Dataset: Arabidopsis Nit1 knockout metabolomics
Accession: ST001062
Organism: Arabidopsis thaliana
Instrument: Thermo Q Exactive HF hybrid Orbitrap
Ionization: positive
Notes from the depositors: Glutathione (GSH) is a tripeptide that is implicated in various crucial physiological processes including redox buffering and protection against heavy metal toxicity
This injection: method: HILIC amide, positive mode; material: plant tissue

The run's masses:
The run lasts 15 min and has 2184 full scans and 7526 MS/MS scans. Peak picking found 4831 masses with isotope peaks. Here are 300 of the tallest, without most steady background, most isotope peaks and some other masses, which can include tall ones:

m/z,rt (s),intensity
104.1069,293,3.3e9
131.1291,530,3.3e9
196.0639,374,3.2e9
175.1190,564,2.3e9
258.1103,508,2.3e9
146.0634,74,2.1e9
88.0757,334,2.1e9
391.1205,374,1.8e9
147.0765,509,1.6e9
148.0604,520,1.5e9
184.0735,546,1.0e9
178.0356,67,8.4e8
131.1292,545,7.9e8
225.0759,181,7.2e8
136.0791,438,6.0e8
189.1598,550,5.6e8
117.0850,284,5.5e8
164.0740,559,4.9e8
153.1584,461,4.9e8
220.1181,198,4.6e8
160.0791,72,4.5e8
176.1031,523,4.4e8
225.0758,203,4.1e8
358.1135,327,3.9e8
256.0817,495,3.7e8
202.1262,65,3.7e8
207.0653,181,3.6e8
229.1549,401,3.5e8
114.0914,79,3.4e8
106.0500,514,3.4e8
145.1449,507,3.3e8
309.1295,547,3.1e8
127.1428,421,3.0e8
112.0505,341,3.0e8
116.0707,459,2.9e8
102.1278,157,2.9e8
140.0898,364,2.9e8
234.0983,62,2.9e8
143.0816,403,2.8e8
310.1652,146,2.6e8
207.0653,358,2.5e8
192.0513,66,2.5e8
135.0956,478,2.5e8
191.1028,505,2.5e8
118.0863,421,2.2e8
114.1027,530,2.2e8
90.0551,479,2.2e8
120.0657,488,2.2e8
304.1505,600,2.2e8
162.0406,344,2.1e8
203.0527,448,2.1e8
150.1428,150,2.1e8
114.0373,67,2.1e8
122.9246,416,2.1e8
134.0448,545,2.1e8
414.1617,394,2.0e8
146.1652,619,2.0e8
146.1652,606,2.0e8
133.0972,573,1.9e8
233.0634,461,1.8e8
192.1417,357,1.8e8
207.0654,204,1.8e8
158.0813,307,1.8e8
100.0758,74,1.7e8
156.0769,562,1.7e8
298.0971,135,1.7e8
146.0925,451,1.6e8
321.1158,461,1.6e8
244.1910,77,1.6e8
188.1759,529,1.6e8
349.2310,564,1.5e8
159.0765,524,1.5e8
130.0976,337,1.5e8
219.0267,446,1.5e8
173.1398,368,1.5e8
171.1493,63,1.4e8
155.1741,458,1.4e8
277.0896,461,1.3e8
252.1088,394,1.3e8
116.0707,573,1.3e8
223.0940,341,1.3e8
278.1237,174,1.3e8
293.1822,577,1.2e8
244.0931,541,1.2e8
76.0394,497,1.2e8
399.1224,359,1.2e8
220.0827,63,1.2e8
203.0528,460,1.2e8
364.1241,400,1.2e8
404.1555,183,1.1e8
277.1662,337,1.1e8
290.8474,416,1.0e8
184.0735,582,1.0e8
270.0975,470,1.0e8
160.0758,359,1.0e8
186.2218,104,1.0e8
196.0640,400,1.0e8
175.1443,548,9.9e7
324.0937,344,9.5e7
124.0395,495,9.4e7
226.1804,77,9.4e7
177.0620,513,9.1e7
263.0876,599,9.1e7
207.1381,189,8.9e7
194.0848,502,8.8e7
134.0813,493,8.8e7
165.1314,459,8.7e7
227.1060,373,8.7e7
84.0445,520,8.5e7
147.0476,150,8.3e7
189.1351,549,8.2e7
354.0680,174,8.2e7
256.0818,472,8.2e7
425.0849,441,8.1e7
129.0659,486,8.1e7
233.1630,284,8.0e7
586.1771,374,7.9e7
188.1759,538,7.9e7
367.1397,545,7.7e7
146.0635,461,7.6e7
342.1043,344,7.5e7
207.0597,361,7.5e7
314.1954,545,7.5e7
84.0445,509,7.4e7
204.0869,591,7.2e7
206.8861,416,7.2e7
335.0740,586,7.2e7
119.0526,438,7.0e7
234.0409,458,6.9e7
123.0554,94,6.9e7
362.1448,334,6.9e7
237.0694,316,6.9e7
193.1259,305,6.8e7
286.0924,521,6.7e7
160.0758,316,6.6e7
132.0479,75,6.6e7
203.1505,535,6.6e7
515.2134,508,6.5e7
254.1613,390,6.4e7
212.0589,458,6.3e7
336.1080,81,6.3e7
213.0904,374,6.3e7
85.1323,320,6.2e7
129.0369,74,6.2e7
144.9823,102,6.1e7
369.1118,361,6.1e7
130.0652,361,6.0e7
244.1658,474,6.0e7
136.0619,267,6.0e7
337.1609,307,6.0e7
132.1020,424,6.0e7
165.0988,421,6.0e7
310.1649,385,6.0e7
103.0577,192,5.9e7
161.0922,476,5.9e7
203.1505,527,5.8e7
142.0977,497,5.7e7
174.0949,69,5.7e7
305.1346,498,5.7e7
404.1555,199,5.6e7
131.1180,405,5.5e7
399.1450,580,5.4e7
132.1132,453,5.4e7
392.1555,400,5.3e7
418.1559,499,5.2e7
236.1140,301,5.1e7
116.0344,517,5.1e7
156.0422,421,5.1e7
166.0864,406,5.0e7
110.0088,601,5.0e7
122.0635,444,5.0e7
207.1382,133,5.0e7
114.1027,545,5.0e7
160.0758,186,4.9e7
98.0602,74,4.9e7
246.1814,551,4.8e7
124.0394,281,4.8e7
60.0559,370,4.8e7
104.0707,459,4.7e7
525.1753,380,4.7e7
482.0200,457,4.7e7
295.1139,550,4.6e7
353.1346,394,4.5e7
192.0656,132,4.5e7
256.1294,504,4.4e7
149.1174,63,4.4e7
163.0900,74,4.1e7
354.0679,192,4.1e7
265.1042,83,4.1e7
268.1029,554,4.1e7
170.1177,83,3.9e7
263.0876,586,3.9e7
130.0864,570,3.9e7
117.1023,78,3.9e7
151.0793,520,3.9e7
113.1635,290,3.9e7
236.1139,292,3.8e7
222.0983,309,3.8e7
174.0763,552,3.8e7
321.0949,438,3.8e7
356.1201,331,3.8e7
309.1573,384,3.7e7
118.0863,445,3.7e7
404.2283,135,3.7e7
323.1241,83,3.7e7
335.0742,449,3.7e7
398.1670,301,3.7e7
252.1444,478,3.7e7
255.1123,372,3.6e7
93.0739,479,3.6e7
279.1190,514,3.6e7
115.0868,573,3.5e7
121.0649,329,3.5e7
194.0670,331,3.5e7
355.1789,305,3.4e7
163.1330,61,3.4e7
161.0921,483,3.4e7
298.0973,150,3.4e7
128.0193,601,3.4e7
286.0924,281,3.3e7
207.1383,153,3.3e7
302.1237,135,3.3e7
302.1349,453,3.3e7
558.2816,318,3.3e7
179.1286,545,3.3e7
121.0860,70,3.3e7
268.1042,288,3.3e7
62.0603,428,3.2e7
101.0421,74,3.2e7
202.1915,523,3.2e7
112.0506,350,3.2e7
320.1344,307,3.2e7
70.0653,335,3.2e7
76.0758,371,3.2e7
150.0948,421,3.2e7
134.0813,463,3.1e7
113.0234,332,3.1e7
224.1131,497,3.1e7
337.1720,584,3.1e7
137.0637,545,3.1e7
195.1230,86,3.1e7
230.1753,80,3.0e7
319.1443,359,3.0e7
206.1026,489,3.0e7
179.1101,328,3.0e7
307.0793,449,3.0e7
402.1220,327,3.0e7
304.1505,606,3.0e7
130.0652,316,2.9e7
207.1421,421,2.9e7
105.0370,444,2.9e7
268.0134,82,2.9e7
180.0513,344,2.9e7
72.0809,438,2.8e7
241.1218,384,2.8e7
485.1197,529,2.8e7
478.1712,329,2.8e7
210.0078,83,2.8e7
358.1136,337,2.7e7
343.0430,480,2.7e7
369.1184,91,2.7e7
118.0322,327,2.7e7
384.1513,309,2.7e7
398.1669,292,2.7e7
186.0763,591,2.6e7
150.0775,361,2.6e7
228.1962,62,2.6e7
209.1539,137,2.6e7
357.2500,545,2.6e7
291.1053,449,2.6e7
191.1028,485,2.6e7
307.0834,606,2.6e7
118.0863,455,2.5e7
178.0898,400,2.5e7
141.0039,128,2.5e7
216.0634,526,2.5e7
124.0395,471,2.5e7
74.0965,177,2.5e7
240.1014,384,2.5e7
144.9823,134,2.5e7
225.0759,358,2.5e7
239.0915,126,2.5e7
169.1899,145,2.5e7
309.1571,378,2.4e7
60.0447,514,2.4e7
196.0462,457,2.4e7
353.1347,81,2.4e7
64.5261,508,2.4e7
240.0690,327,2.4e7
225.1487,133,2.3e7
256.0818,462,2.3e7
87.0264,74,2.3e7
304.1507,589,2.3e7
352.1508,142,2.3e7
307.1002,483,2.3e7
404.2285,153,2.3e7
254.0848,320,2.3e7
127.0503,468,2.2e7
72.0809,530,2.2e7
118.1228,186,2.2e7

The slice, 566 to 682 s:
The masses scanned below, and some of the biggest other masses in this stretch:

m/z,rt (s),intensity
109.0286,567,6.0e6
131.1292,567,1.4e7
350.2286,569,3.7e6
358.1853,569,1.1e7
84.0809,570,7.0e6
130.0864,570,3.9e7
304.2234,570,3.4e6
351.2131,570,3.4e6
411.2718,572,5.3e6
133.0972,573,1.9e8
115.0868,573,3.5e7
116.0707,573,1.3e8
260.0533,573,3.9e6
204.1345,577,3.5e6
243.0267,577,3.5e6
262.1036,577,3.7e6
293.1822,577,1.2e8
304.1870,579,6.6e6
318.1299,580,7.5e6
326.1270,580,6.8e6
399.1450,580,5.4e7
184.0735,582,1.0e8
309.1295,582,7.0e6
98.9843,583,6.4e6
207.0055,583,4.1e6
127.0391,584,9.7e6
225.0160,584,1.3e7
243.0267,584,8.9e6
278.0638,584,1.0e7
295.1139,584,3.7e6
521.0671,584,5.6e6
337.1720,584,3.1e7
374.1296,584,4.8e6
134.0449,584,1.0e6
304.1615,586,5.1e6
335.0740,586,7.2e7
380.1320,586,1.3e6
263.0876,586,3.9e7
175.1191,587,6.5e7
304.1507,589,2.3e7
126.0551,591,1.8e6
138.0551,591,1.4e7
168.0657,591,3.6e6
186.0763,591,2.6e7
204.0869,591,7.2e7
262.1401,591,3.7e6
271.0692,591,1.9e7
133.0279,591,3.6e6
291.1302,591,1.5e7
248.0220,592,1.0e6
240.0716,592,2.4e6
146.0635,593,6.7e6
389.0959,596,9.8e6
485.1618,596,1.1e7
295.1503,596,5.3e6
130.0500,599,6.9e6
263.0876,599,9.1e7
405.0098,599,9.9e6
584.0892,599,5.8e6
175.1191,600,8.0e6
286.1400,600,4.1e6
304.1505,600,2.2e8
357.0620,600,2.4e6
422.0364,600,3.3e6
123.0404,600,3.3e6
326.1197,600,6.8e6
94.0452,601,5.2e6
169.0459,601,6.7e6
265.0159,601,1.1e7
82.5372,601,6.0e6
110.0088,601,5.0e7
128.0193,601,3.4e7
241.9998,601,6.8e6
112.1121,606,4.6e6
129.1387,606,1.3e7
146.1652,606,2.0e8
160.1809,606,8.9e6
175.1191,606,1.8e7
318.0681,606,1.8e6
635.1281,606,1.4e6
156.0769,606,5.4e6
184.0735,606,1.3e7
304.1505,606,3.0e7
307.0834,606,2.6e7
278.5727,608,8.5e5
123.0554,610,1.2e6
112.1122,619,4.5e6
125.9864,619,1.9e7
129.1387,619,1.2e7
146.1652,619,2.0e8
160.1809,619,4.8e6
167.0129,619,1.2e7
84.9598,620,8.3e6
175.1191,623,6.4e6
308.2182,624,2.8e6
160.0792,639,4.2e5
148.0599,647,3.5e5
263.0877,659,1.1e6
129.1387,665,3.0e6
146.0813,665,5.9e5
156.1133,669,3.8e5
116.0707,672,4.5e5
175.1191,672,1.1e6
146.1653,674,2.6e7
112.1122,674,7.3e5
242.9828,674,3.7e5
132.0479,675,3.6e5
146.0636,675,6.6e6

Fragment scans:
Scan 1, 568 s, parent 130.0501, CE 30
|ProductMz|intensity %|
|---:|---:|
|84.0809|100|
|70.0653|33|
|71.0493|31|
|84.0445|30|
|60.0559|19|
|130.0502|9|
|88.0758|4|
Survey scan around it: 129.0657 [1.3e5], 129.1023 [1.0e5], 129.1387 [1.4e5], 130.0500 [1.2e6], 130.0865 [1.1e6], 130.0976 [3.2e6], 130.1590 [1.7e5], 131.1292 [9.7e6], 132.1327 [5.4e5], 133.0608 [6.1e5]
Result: Composition C5H8NO3+; not identified further. The spectrum may be mixed.

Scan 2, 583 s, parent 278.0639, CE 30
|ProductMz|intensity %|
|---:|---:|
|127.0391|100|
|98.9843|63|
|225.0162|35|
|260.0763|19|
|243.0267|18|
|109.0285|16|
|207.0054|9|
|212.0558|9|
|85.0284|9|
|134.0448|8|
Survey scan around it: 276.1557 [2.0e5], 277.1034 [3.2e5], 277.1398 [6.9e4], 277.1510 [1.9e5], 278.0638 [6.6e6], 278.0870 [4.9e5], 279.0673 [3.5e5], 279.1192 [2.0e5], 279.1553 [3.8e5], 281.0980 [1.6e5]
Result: Tentatively Glucose 6-phosphate, O=P(O)(O)OCC1OC(O)C(O)C(O)C1O or a related isomer (C6H13O9P, [M+NH4]+). Class: Organooxygen compounds.
Assigned peaks:
- 85.0284 C4H5O2+
- 98.9843 H4O4P+
- 109.0285 C6H5O2+
- 127.0391 C6H7O3+
- 207.0054 C6H8O6P+
- 225.0162 C6H10O7P+ (loss of 2 H2O + NH3)
- 243.0267 C6H12O8P+ (loss of H2O + NH3)

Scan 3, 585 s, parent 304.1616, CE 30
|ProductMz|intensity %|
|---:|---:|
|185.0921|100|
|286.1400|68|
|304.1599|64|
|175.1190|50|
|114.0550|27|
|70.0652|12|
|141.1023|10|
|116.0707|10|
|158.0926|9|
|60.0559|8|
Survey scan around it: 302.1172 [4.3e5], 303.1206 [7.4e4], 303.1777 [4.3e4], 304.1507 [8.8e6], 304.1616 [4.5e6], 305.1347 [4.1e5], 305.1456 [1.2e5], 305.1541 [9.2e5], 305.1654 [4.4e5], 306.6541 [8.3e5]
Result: Precursor loses C5H7NO3 to 175.1190. Fragments with one fitting formula: 158.0926 C6H12N3O2+, 141.1023 C7H13N2O+, 116.0707 C5H10NO2+, 114.0550 C5H8NO2+, 70.0652 C4H8N+. No confident formula. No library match. The spectrum may be mixed.

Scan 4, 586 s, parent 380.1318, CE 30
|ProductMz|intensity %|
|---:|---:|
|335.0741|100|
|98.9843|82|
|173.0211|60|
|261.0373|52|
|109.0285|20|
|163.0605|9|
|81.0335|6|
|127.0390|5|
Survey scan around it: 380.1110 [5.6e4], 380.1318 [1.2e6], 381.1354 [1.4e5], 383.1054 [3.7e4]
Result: Ion formula probably C11H27NO11P+.
Assigned peaks:
- 81.0335 C5H5O+
- 98.9843 H4O4P+
- 109.0285 C6H5O2+
- 127.0390 C6H7O3+
- 163.0605 C6H11O5+
- 173.0211 C3H10O6P+
- 261.0373 C6H14O9P+
- 335.0741 C9H20O11P+ (loss of C2H7N)

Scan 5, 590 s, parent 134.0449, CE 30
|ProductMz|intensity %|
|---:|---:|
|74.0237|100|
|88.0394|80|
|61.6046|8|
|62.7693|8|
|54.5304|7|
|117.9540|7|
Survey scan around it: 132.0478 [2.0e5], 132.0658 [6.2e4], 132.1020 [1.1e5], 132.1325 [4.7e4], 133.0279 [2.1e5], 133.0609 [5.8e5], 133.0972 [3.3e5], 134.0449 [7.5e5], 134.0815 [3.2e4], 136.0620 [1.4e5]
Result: Likely formula C4H7NO4 ([M+H]+, ion C4H8NO4+).
Assigned peaks:
- 74.0237 C2H4NO2+ (loss of C2H4O2)
- 88.0394 C3H6NO2+ (loss of CH2O2)
Possible structures for C4H7NO4 [M+H]+ (probability):
- Aspartic acid, NC(CC(=O)O)C(=O)O (0.48)
- other (0.52)

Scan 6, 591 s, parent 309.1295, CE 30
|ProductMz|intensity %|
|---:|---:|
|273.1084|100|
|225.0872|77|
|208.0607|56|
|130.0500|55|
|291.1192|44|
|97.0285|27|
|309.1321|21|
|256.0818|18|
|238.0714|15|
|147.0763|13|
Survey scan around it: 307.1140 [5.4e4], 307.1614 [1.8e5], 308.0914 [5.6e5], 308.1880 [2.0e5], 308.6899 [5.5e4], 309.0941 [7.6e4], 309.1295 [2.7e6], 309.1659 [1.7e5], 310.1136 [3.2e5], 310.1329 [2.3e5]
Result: Likely formula C11H20N2O8 ([M+H]+, ion C11H21N2O8+). Class: Carboxylic acids and derivatives.
Assigned peaks:
- 97.0285 C5H5O2+
- 130.0500 C5H8NO3+
- 147.0763 C5H11N2O3+
- 208.0607 C10H10NO4+
- 225.0872 C10H13N2O4+
- 238.0714 C11H12NO5+
- 256.0818 C11H14NO6+ (loss of 2 H2O + NH3)
- 273.1084 C11H17N2O6+ (loss of 2 H2O)
- 291.1192 C11H19N2O7+ (loss of H2O)
- 309.1321 C11H21N2O8+ precursor
Possible structures for C11H20N2O8 [M+H]+ (probability):
- NC(=O)CCC(NCC(=O)C(O)C(O)C(O)CO)C(=O)O (0.45)
- NC(=O)CCC(NC(C=O)C(O)C(O)C(O)CO)C(=O)O (in silico) (0.03)
- other (0.52)

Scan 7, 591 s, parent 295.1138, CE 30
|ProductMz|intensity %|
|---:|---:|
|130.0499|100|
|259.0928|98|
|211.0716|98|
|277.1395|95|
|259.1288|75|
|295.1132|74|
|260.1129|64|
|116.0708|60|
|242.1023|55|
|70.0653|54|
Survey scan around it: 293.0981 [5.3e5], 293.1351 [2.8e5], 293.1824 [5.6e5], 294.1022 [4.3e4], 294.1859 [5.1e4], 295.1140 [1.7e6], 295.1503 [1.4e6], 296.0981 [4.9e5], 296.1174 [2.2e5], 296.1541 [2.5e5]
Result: Composition C10H19N2O8+; not identified further.
Assigned peaks:
- 70.0653 C4H8N+
- 116.0708 C5H10NO2+
- 130.0499 C5H8NO3+
- 211.0716 C9H11N2O4+
- 259.0928 C10H15N2O6+ (loss of 2 H2O)
- 295.1132 C10H19N2O8+ precursor

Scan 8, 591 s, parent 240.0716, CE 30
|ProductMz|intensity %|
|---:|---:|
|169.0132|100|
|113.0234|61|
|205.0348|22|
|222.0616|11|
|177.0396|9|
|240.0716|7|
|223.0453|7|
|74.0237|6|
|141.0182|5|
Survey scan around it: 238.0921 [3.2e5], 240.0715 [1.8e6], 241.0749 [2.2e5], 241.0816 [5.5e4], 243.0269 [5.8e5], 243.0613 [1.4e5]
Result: Likely formula C7H13NO8 ([M+H]+, ion C7H14NO8+).
Assigned peaks:
- 74.0237 C2H4NO2+
- 113.0234 C5H5O3+
- 141.0182 C6H5O4+
- 169.0132 C7H5O5+
- 177.0396 C6H9O6+ (loss of CH5NO2)
- 205.0348 C7H9O7+ (loss of H2O + NH3)
- 222.0616 C7H12NO7+ (loss of H2O)
- 223.0453 C7H11O8+ (loss of NH3)
- 240.0716 C7H14NO8+ precursor

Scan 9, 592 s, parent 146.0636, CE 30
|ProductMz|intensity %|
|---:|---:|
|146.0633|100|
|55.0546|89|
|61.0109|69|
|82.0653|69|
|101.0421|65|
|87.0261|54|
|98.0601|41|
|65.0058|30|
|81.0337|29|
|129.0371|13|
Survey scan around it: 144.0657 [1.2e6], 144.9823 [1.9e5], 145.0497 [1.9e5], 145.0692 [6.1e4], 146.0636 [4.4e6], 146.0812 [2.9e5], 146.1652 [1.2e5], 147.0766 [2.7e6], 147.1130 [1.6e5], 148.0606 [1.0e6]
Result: Composition C6H12NOS+; not identified further. Class: Sulfoxides.
Assigned peaks:
- 55.0546 C4H7+ (loss of C2H5NOS)
- 61.0109 C2H5S+ (loss of C4H7NO)
- 65.0058 CH5OS+ (loss of C5H7N)
- 81.0337 C5H5O+
- 82.0653 C5H8N+ (loss of CH4OS)
- 87.0261 C4H7S+ (loss of C2H5NO)
- 98.0601 C5H8NO+ (loss of CH4S)
- 101.0421 C5H9S+ (loss of CH3NO)
- 129.0371 C6H9OS+ (loss of NH3)
- 146.0633 C6H12NOS+ precursor

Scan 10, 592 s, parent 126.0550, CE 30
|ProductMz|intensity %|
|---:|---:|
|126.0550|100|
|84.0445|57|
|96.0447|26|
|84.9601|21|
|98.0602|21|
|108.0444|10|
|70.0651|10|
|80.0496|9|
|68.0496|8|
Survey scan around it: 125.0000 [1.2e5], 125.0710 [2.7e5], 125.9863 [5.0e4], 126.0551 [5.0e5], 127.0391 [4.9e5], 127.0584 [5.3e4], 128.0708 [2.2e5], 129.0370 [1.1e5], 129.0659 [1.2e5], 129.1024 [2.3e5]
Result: Composition C6H8NO2+; not identified further. Possibly formed in the source.
Assigned peaks:
- 68.0496 C4H6N+ (loss of C2H2O2)
- 70.0651 C4H8N+ (loss of C2O2)
- 80.0496 C5H6N+ (loss of CH2O2)
- 84.0445 C4H6NO+ (loss of C2H2O)
- 96.0447 C5H6NO+ (loss of CH2O)
- 98.0602 C5H8NO+ (loss of CO)
- 108.0444 C6H6NO+ (loss of H2O)
- 126.0550 C6H8NO2+ precursor

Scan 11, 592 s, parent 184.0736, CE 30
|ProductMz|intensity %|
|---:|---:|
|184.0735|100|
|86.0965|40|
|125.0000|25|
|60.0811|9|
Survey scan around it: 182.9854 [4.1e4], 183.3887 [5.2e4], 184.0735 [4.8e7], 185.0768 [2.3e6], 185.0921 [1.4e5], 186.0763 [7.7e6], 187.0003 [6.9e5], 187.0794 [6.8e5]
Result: Composition C5H15NO4P+; not identified further.
Assigned peaks:
- 60.0811 C3H10N+
- 86.0965 C5H12N+ (loss of H3PO4)
- 125.0000 C2H6O4P+ (loss of C3H9N)
- 184.0735 C5H15NO4P+ precursor

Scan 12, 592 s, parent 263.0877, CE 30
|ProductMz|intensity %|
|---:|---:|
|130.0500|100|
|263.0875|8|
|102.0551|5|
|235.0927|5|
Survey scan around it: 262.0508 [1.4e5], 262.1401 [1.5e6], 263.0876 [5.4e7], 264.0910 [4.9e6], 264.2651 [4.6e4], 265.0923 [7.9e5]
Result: Likely formula C9H14N2O7 ([M+H]+, ion C9H15N2O7+). Class: Carboxylic acids and derivatives.
Assigned peaks:
- 102.0551 C4H8NO2+
- 130.0500 C5H8NO3+
- 235.0927 C8H15N2O6+ (loss of CO)
- 263.0875 C9H15N2O7+ precursor
Possible structures for C9H14N2O7 [M+H]+ (probability):
- O=CN(CCN(CC(=O)O)CC(=O)O)CC(=O)O (in silico) (0.21)
- other (0.79)

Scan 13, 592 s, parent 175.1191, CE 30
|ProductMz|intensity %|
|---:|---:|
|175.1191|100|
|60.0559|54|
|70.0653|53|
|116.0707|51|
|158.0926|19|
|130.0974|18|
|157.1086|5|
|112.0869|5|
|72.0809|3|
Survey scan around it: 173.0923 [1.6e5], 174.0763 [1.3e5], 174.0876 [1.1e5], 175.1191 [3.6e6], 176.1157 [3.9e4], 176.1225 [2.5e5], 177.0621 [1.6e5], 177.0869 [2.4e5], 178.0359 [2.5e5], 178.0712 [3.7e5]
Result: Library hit: Arginine; C6H14N4O2; [M+H]+; NC(N)=NCCCC(N)C(=O)O. (Organic acids and derivatives / Carboxylic acids and derivatives).
Assigned peaks:
- 70.0653 C4H8N+
- 72.0809 C4H10N+
- 112.0869 C5H10N3+ (loss of CH5NO2)
- 116.0707 C5H10NO2+ (loss of CH5N3)
- 130.0974 C5H12N3O+ (loss of CH3NO)
- 157.1086 C6H13N4O+ (loss of H2O)
- 158.0926 C6H12N3O2+ (loss of NH3)
- 175.1191 C6H15N4O2+ precursor

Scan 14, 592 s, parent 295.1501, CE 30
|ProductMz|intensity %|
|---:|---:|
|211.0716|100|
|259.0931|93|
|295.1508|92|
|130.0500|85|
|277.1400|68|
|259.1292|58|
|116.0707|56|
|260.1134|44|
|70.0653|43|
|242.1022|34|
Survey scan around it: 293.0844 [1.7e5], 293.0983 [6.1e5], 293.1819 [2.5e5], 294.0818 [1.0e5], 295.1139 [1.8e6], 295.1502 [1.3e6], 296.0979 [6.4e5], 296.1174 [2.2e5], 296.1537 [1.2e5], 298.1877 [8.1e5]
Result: Likely formula C11H22N2O7 ([M+H]+, ion C11H23N2O7+). Class: Carboxylic acids and derivatives.
Assigned peaks:
- 70.0653 C4H8N+
- 116.0707 C5H10NO2+
- 130.0500 C5H8NO3+
- 211.0716 C9H11N2O4+
- 242.1022 C11H16NO5+ (loss of 2 H2O + NH3)
- 259.1292 C11H19N2O5+ (loss of 2 H2O)
- 260.1134 C11H18NO6+ (loss of H2O + NH3)
- 277.1400 C11H21N2O6+ (loss of H2O)
- 295.1508 C11H23N2O7+ precursor

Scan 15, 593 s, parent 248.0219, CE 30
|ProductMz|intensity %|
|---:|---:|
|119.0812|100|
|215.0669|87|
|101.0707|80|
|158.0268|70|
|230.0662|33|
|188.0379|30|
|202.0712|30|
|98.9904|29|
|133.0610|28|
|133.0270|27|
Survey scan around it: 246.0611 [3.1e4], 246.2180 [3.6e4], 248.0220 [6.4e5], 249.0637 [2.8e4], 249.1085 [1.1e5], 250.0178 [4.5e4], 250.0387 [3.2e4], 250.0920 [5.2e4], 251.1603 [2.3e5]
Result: No confident formula. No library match.

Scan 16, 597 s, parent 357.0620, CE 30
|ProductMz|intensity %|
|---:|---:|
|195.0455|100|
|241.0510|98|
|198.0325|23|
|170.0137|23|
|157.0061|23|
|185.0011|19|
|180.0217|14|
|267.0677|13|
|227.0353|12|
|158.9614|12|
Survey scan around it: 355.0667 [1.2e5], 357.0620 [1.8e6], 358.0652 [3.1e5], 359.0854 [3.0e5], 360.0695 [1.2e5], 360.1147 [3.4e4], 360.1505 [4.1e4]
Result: Probably not a sample metabolite as such: iron adduct ion, FeC12H19N3O6+.

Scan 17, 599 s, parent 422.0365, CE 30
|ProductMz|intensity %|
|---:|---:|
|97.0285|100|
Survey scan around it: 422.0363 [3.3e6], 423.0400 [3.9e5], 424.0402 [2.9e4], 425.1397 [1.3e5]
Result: [M+NH4]+ of C9H14N2O12P2, probably Uridine 5'-diphosphate, O=c1ccn(C2OC(COP(=O)(O)OP(=O)(O)O)C(O)C2O)c(=O)[nH]1. Class: Pyrimidine nucleotides.
Assigned peaks:
- 97.0285 C5H5O2+
Possible structures for C9H14N2O12P2 [M+NH4]+ (probability):
- Uridine 5'-diphosphate, O=c1ccn(C2OC(COP(=O)(O)OP(=O)(O)O)C(O)C2O)c(=O)[nH]1 (0.88)
- other (0.12)

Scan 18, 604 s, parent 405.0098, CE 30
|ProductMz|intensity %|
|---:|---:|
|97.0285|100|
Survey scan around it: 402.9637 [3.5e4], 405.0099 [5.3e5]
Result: Elutes with scan 17, and the two masses fit one molecule, C9H14N2O12P2, as [M+NH4]+ there and [M+H]+ here. Level 2: Uridine 5'-diphosphate | C9H14N2O12P2 | [M+H]+ | O=c1nc(O)ccn1C1OC(COP(=O)(O)OP(=O)(O)O)C(O)C1O A positional isomer or stereoisomer could give the same spectrum.
Assigned peaks:
- 97.0285 C5H5O2+

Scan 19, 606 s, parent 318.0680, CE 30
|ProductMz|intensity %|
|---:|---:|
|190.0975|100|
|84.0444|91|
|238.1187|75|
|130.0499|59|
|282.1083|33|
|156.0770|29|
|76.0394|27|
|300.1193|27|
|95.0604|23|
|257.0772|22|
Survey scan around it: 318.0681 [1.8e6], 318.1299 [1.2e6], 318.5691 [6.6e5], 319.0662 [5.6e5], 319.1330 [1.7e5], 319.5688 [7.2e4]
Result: Fragments with one fitting formula: 156.0770 C6H10N3O2+, 130.0499 C5H8NO3+, 95.0604 C5H7N2+, 84.0444 C4H6NO+, 76.0394 C2H6NO2+. Often a marker: 84.0444 (glutamate or glutamine fragment); isomers are possible. No confident formula. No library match.

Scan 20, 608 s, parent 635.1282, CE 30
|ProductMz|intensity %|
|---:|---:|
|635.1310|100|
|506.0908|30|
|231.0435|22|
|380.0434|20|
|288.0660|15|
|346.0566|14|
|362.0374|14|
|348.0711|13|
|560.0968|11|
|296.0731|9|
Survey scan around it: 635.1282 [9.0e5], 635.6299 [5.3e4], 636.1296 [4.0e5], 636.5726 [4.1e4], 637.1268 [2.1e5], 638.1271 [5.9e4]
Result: Precursor loses C2H5NO2 to 560.0968. No confident formula. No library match.

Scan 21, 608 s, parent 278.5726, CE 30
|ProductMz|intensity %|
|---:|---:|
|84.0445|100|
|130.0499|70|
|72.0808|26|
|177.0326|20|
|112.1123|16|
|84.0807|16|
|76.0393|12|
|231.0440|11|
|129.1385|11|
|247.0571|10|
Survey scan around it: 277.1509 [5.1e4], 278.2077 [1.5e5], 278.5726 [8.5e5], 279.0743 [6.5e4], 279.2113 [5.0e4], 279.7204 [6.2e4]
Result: Fragments with one fitting formula: 76.0393 C2H6NO2+, 72.0808 C4H10N+. No confident formula. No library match.

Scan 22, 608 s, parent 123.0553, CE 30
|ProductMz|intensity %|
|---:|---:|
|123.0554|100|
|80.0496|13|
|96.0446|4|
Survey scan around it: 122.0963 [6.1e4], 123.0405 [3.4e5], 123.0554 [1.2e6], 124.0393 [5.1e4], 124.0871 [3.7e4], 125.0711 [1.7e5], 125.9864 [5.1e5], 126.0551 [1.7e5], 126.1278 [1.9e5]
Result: Nicotinamide, NC(=O)c1cccnc1; C6H6N2O, [M+H]+. No standard was run. Class: Pyridines and derivatives.
Assigned peaks:
- 80.0496 C5H6N+ (loss of HNCO)
- 96.0446 C5H6NO+ (loss of HCN)
- 123.0554 C6H7N2O+ precursor
Possible structures for C6H6N2O [M+H]+ (probability):
- Nicotinamide, NC(=O)c1cccnc1 (0.93)
- Isonicotinamide, NC(=O)c1ccncc1 (0.04)
- other (0.03)

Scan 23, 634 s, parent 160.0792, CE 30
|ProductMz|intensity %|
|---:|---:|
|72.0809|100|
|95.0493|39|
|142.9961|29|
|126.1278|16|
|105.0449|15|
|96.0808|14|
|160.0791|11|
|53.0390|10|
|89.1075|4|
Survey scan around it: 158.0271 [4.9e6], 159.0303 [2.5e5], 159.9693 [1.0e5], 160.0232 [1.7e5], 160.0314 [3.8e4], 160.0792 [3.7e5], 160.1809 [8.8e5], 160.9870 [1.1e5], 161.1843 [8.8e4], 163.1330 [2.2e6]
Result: [M+H]+ of C7H13NOS, probably 6-methylsulfinylhexanenitrile, C[S+]([O-])CCCCCC#N. The spectrum may be mixed.
Assigned peaks:
- 53.0390 C4H5+
- 72.0809 C4H10N+ (loss of C3H4OS)
- 95.0493 C6H7O+
- 96.0808 C6H10N+ (loss of CH4OS)
- 160.0791 C7H14NOS+ precursor
Possible structures for C7H13NOS [M+H]+ (probability):
- 6-methylsulfinylhexanenitrile, C[S+]([O-])CCCCCC#N (0.72)
- other (0.28)

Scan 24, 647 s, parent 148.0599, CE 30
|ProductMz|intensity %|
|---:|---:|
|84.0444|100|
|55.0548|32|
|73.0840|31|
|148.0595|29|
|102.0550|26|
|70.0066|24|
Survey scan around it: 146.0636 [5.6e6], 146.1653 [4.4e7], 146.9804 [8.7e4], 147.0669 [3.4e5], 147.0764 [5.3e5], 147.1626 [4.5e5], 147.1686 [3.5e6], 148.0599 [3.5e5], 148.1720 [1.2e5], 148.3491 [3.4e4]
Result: Precursor loses CH2O2 to 102.0550, CH2O2 + H2O to 84.0444. Fragments with one fitting formula: 102.0550 C4H8NO2+, 84.0444 C4H6NO+. Often a marker: 84.0444 (glutamate or glutamine fragment); isomers are possible. No confident formula. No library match.

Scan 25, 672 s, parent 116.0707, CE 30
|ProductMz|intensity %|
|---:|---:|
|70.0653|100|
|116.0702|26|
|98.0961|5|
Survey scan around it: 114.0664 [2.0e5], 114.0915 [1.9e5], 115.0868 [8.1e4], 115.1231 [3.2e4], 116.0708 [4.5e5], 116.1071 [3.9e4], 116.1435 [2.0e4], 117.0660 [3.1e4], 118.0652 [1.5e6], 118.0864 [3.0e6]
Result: Composition C5H10NO2+; not identified further. Class: Carboxylic acids and derivatives. Possibly formed in the source.
Assigned peaks:
- 70.0653 C4H8N+ (loss of CH2O2)
- 116.0702 C5H10NO2+ precursor

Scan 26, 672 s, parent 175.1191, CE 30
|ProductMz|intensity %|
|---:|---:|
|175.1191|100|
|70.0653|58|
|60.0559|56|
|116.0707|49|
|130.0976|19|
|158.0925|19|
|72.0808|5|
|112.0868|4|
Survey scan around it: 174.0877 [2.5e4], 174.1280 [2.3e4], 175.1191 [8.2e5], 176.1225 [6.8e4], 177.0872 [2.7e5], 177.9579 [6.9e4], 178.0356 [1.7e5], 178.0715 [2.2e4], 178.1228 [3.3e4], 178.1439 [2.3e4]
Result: [M+H]+ of Arginine (C6H14N4O2); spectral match. NC(N)=NCCCC(N)C(=O)O. (Organic acids and derivatives / Carboxylic acids and derivatives).
Assigned peaks:
- 70.0653 C4H8N+
- 72.0808 C4H10N+
- 112.0868 C5H10N3+ (loss of CH5NO2)
- 116.0707 C5H10NO2+ (loss of CH5N3)
- 130.0976 C5H12N3O+ (loss of CH3NO)
- 158.0925 C6H12N3O2+ (loss of NH3)
- 175.1191 C6H15N4O2+ precursor

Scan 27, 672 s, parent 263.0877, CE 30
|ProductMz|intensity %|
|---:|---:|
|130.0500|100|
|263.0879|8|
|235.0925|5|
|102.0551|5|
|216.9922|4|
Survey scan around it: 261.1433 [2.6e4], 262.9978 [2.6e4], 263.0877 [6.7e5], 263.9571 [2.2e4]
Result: Likely formula C9H14N2O7 ([M+H]+, ion C9H15N2O7+). Class: Carboxylic acids and derivatives.
Assigned peaks:
- 102.0551 C4H8NO2+
- 130.0500 C5H8NO3+
- 235.0925 C8H15N2O6+ (loss of CO)
- 263.0879 C9H15N2O7+ precursor
Possible structures for C9H14N2O7 [M+H]+ (probability):
- O=CN(CCN(CC(=O)O)CC(=O)O)CC(=O)O (in silico) (0.21)
- other (0.79)

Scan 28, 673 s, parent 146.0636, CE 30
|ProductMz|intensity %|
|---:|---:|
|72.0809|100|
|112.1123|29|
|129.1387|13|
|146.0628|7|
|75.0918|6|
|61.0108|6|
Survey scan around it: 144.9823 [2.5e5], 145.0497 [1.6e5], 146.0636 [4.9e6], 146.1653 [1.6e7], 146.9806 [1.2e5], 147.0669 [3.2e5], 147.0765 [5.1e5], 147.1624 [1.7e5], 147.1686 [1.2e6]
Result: Likely formula C6H11NOS ([M+H]+, ion C6H12NOS+).
Assigned peaks:
- 61.0108 C2H5S+ (loss of C4H7NO)
- 72.0809 C4H10N+ (loss of C2H2OS)
- 146.0628 C6H12NOS+ precursor
Possible structures for C6H11NOS [M+H]+ (probability):
- 2-propan-2-yl-1,3-thiazolidin-4-one, CC(C)C1NC(=O)CS1 (0.12)
- 6,6-dimethylthiomorpholin-3-one, CC1(C)CNC(=O)CS1 (0.05)
- 2-propyl-1,3-thiazolidin-4-one, CCCC1NC(=O)CS1 (0.04)
- other (0.79)

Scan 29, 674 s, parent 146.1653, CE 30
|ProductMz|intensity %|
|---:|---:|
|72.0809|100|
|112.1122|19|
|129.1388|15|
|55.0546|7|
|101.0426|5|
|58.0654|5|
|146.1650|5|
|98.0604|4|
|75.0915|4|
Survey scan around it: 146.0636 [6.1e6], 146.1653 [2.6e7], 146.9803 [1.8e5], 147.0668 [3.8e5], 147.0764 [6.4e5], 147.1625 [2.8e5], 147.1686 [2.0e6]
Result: Putatively spermidine (C7H19N3, [M+H]+): NCCCCNCCCN.
Assigned peaks:
- 55.0546 C4H7+
- 58.0654 C3H8N+ (loss of C4H12N2)
- 72.0809 C4H10N+ (loss of C3H10N2)
- 75.0915 C3H11N2+ (loss of C4H9N)
- 129.1388 C7H17N2+ (loss of NH3)
- 146.1650 C7H20N3+ precursor

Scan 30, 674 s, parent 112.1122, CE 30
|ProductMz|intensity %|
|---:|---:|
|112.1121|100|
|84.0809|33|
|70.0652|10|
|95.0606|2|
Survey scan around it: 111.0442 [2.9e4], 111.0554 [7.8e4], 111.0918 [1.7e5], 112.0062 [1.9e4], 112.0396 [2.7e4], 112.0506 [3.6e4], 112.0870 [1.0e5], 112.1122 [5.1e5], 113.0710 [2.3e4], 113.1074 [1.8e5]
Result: Composition C7H14N+; not identified further.
Assigned peaks:
- 70.0652 C4H8N+ (loss of C3H6)
- 84.0809 C5H10N+ (loss of C2H4)
- 112.1121 C7H14N+ precursor

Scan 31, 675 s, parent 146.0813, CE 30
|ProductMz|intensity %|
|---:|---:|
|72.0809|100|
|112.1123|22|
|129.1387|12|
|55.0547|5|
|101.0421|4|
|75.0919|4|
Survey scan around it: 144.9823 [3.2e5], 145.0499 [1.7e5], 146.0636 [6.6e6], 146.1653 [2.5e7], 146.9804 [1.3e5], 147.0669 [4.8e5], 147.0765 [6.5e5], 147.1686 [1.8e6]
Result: Likely formula C6H11NO3 ([M+H]+, ion C6H12NO3+). Class: Carboxylic acids and derivatives.
Assigned peaks:
- 55.0547 C4H7+ (loss of C2H5NO3)
- 72.0809 C4H10N+ (loss of C2H2O3)

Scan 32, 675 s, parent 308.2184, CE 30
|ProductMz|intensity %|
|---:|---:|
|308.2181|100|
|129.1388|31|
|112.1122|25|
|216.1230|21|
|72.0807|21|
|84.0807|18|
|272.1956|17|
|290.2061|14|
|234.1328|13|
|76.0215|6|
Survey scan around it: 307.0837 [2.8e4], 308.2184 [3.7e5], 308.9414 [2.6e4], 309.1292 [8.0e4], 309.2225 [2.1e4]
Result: Likely formula C13H29N3O5 ([M+H]+, ion C13H30N3O5+). Class: Organooxygen compounds.
Assigned peaks:
- 72.0807 C4H10N+
- 84.0807 C5H10N+
- 112.1122 C7H14N+
- 129.1388 C7H17N2+
- 216.1230 C10H18NO4+
- 234.1328 C10H20NO5+ (loss of C3H10N2)
- 308.2181 C13H30N3O5+ precursor

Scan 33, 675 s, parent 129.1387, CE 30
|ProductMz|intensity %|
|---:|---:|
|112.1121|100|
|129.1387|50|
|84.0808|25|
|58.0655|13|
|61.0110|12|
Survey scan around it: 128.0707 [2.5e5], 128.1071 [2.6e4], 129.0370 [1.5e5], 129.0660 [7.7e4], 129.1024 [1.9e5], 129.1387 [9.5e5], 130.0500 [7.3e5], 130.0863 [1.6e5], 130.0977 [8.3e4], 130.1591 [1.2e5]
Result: Composition C7H17N2+; not identified further.
Assigned peaks:
- 58.0655 C3H8N+ (loss of C4H9N)
- 84.0808 C5H10N+ (loss of C2H7N)
- 112.1121 C7H14N+ (loss of NH3)
- 129.1387 C7H17N2+ precursor

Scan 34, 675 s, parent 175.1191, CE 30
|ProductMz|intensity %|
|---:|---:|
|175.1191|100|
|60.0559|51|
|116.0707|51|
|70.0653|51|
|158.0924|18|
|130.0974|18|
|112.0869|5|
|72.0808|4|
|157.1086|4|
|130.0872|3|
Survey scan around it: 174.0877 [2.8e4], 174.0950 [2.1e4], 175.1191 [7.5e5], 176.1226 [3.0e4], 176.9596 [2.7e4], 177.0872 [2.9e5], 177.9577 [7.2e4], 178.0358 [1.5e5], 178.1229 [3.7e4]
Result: [M+H]+ of Arginine (C6H14N4O2); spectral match. NC(N)=NCCCC(N)C(=O)O.
Assigned peaks:
- 70.0653 C4H8N+
- 72.0808 C4H10N+
- 112.0869 C5H10N3+ (loss of CH5NO2)
- 116.0707 C5H10NO2+ (loss of CH5N3)
- 130.0974 C5H12N3O+ (loss of CH3NO)
- 157.1086 C6H13N4O+ (loss of H2O)
- 158.0924 C6H12N3O2+ (loss of NH3)
- 175.1191 C6H15N4O2+ precursor

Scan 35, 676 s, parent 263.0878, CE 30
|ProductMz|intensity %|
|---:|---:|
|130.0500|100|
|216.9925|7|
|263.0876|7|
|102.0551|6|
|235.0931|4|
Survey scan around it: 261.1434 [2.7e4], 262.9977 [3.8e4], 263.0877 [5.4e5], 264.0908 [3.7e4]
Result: Likely formula C9H14N2O7 ([M+H]+, ion C9H15N2O7+). Class: Carboxylic acids and derivatives.
Assigned peaks:
- 102.0551 C4H8NO2+
- 130.0500 C5H8NO3+
- 235.0931 C8H15N2O6+ (loss of CO)
- 263.0876 C9H15N2O7+ precursor
Possible structures for C9H14N2O7 [M+H]+ (probability):
- O=CN(CCN(CC(=O)O)CC(=O)O)CC(=O)O (in silico) (0.21)
- other (0.79)

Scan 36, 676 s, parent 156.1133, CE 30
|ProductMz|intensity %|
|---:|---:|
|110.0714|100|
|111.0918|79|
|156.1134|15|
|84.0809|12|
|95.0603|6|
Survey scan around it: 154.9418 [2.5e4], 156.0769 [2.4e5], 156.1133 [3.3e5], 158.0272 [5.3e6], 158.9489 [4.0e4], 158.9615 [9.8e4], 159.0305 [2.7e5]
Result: Composition C7H14N3O+; not identified further.
Assigned peaks:
- 84.0809 C5H10N+ (loss of C2H4N2O)
- 95.0603 C5H7N2+ (loss of C2H7NO)
- 110.0714 C5H8N3+ (loss of C2H6O)
- 111.0918 C6H11N2+ (loss of CH3NO)
- 156.1134 C7H14N3O+ precursor

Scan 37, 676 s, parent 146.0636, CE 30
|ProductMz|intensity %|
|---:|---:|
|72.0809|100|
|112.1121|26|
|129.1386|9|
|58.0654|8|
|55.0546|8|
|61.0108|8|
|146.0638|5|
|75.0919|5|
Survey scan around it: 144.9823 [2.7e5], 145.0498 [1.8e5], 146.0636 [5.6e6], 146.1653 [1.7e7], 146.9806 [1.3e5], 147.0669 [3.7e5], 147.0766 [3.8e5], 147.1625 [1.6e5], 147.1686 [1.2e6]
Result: Likely formula C6H11NOS ([M+H]+, ion C6H12NOS+).
Assigned peaks:
- 55.0546 C4H7+ (loss of C2H5NOS)
- 58.0654 C3H8N+ (loss of C3H4OS)
- 61.0108 C2H5S+ (loss of C4H7NO)
- 72.0809 C4H10N+ (loss of C2H2OS)
- 146.0638 C6H12NOS+ precursor
Possible structures for C6H11NOS [M+H]+ (probability):
- 2-propan-2-yl-1,3-thiazolidin-4-one, CC(C)C1NC(=O)CS1 (0.12)
- 6,6-dimethylthiomorpholin-3-one, CC1(C)CNC(=O)CS1 (0.05)
- 2-propyl-1,3-thiazolidin-4-one, CCCC1NC(=O)CS1 (0.04)
- other (0.79)

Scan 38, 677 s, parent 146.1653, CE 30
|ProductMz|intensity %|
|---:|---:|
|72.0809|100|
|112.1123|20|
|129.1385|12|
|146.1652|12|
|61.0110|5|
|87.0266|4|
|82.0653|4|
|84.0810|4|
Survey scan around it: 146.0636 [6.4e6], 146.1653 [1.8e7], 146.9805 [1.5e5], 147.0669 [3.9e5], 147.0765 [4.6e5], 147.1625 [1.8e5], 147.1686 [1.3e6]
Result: [M+H]+, C7H19N3, NCCCCNCCCN, spermidine [level 2]. Class: Organonitrogen compounds.
Assigned peaks:
- 72.0809 C4H10N+ (loss of C3H10N2)
- 129.1385 C7H17N2+ (loss of NH3)
- 146.1652 C7H20N3+ precursor

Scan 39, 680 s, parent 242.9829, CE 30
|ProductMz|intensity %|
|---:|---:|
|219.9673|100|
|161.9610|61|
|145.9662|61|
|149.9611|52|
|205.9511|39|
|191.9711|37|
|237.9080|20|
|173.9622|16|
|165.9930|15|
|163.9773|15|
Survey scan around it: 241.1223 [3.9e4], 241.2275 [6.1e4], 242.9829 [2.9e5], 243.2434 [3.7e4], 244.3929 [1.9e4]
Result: Likely inorganic or metal-containing ion.

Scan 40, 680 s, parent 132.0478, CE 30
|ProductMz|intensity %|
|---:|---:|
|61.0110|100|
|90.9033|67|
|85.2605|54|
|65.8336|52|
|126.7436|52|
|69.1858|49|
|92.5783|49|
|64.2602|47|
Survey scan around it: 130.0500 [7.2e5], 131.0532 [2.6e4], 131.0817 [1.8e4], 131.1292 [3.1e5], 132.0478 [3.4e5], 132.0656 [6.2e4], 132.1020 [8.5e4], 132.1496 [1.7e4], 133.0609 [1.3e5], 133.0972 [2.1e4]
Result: Composition C5H10NOS+; not identified further. Much of the strong signal is not assigned to this ion.

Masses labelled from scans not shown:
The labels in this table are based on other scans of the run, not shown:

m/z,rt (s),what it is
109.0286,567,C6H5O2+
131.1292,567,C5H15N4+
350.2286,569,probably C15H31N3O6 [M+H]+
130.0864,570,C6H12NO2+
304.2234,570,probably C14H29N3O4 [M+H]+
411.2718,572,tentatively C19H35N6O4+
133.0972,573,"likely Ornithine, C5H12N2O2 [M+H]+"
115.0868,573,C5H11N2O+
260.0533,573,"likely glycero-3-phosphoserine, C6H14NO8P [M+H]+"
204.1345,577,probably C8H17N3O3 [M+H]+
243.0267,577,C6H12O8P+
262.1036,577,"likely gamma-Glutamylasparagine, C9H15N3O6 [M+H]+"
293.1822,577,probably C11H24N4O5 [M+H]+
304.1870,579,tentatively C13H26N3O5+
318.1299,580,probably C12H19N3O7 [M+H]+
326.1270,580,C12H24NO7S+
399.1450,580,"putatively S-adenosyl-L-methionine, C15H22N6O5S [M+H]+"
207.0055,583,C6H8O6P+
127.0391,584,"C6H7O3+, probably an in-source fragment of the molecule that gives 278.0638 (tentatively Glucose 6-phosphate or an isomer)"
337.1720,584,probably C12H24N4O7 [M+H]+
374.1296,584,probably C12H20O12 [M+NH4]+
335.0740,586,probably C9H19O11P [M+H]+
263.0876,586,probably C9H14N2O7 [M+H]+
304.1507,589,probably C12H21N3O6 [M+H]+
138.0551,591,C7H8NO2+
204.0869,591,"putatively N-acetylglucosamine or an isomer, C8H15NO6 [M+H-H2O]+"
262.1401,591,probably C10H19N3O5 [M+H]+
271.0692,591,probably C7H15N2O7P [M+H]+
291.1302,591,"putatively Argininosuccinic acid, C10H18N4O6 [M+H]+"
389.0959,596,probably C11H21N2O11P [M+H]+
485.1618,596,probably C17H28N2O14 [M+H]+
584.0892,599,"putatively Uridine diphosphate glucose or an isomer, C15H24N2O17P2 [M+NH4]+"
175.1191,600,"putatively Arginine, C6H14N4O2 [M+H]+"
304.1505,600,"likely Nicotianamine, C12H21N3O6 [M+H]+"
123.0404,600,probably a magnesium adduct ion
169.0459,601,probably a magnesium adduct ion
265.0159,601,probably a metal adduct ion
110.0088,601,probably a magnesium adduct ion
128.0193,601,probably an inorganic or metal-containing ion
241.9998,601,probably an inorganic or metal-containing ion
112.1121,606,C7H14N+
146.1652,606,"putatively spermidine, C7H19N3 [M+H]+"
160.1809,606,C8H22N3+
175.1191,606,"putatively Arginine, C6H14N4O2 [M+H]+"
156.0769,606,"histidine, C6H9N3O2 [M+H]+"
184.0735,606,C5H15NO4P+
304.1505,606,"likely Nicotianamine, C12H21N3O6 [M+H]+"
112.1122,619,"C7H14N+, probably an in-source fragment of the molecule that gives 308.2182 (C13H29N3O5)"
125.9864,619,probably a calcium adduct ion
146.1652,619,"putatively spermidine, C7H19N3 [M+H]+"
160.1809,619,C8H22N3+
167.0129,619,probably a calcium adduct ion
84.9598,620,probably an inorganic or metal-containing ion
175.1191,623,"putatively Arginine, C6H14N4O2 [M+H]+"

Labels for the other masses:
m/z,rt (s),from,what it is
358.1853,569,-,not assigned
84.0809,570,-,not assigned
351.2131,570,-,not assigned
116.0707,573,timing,probably [M+H-NH3]+ of the molecule that gives 133.0972 (likely Ornithine)
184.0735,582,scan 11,C5H15NO4P+
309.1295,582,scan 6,probably C11H20N2O8 [M+H]+
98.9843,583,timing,probably an in-source fragment of the molecule that gives 278.0638 (tentatively Glucose 6-phosphate or an isomer)
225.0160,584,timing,probably [M+H-2H2O]+ of the molecule that gives 278.0638 (tentatively Glucose 6-phosphate or an isomer)
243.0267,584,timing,probably [M+H-H2O]+ of the molecule that gives 278.0638 (tentatively Glucose 6-phosphate or an isomer)
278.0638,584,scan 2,"tentatively Glucose 6-phosphate or an isomer, C6H13O9P [M+NH4]+"
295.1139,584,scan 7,C10H19N2O8+
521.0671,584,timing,probably [2M+H]+ of the molecule that gives 278.0638 (tentatively Glucose 6-phosphate or an isomer)
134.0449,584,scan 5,probably C4H7NO4 [M+H]+
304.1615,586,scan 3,not assigned
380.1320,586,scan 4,tentatively C11H27NO11P+
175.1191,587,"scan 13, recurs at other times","putatively Arginine, C6H14N4O2 [M+H]+ (perhaps background, or a peak's tail)"
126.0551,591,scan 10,C6H8NO2+
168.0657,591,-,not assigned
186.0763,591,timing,probably [M+H-2H2O]+ of the molecule that gives 204.0869 (putatively N-acetylglucosamine or an isomer)
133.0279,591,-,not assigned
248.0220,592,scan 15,not assigned
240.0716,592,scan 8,probably C7H13NO8 [M+H]+
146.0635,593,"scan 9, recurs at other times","C6H12NOS+ (perhaps background, or a peak's tail)"
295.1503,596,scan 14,probably C11H22N2O7 [M+H]+
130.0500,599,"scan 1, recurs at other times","probably C5H8NO3+ (the spectrum may be mixed) (perhaps background, or a peak's tail)"
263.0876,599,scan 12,probably C9H14N2O7 [M+H]+
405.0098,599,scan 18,"putatively Uridine 5'-diphosphate, C9H14N2O12P2 [M+H]+"
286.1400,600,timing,probably [M+H-H2O]+ of the molecule that gives 304.1505 (likely Nicotianamine)
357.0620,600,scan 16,probably an iron adduct ion
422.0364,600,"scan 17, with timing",probably [M+NH4]+ of the molecule that gives 405.0098 (putatively Uridine 5'-diphosphate)
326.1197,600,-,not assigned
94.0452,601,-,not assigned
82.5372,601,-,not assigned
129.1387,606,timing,probably [M+H-NH3]+ of the molecule that gives 146.1652 (putatively spermidine)
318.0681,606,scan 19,not assigned
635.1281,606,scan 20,not assigned
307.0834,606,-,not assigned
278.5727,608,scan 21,not assigned
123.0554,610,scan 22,"Nicotinamide, C6H6N2O [M+H]+"
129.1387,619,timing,probably [M+H-NH3]+ of the molecule that gives 146.1652 (putatively spermidine)
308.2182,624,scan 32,probably C13H29N3O5 [M+H]+
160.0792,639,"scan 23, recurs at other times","likely 6-methylsulfinylhexanenitrile, C7H13NOS [M+H]+ (the spectrum may be mixed) (perhaps background, or a peak's tail)"
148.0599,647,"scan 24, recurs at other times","not assigned (perhaps background, or a peak's tail)"
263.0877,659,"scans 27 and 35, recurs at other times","probably C9H14N2O7 [M+H]+ (perhaps background, or a peak's tail)"
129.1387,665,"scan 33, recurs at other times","C7H17N2+ (perhaps background, or a peak's tail)"
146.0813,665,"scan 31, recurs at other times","probably C6H11NO3 [M+H]+ (perhaps background, or a peak's tail)"
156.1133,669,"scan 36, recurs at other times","C7H14N3O+ (perhaps background, or a peak's tail)"
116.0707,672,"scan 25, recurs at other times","C5H10NO2+ (perhaps background, or a peak's tail)"
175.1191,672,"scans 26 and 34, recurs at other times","putatively Arginine, C6H14N4O2 [M+H]+ (perhaps background, or a peak's tail)"
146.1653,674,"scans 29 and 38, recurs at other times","putatively spermidine, C7H19N3 [M+H]+ (perhaps background, or a peak's tail)"
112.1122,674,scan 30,C7H14N+
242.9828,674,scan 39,probably an inorganic or metal-containing ion
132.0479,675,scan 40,probably C5H10NOS+ (the spectrum may be mixed)
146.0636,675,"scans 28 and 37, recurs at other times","probably C6H11NOS [M+H]+ (perhaps background, or a peak's tail)"

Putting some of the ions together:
- At 573 s, 2 masses probably come from one molecule, likely Ornithine (C5H12N2O2): 133.0972 [M+H]+ and 116.0707 [M+H-NH3]+.
- At 584 s, 6 masses probably come from one molecule, tentatively Glucose 6-phosphate or an isomer (C6H13O9P): 278.0638 [M+NH4]+, 243.0267 [M+H-H2O]+, 225.0160 [M+H-2H2O]+, 521.0671 [2M+H]+, 98.9843 fragment and 127.0391 fragment.
- At 591 s, 2 masses probably come from one molecule, putatively N-acetylglucosamine or an isomer (C8H15NO6): 204.0869 [M+H-H2O]+ and 186.0763 [M+H-2H2O]+.
- At 599 s, 2 masses probably come from one molecule, putatively Uridine 5'-diphosphate (C9H14N2O12P2): 405.0098 [M+H]+ and 422.0364 [M+NH4]+.
- At 600 s, 2 masses probably come from one molecule, likely Nicotianamine (C12H21N3O6): 304.1505 [M+H]+ and 286.1400 [M+H-H2O]+.
- At 606 s, 2 masses probably come from one molecule, putatively spermidine (C7H19N3): 146.1652 [M+H]+ and 129.1387 [M+H-NH3]+.
- At 619 s, 2 masses probably come from one molecule, putatively spermidine (C7H19N3): 146.1652 [M+H]+ and 129.1387 [M+H-NH3]+.
- At 624 s, 2 masses probably come from one molecule, C13H29N3O5: 308.2182 [M+H]+ and 112.1122 fragment.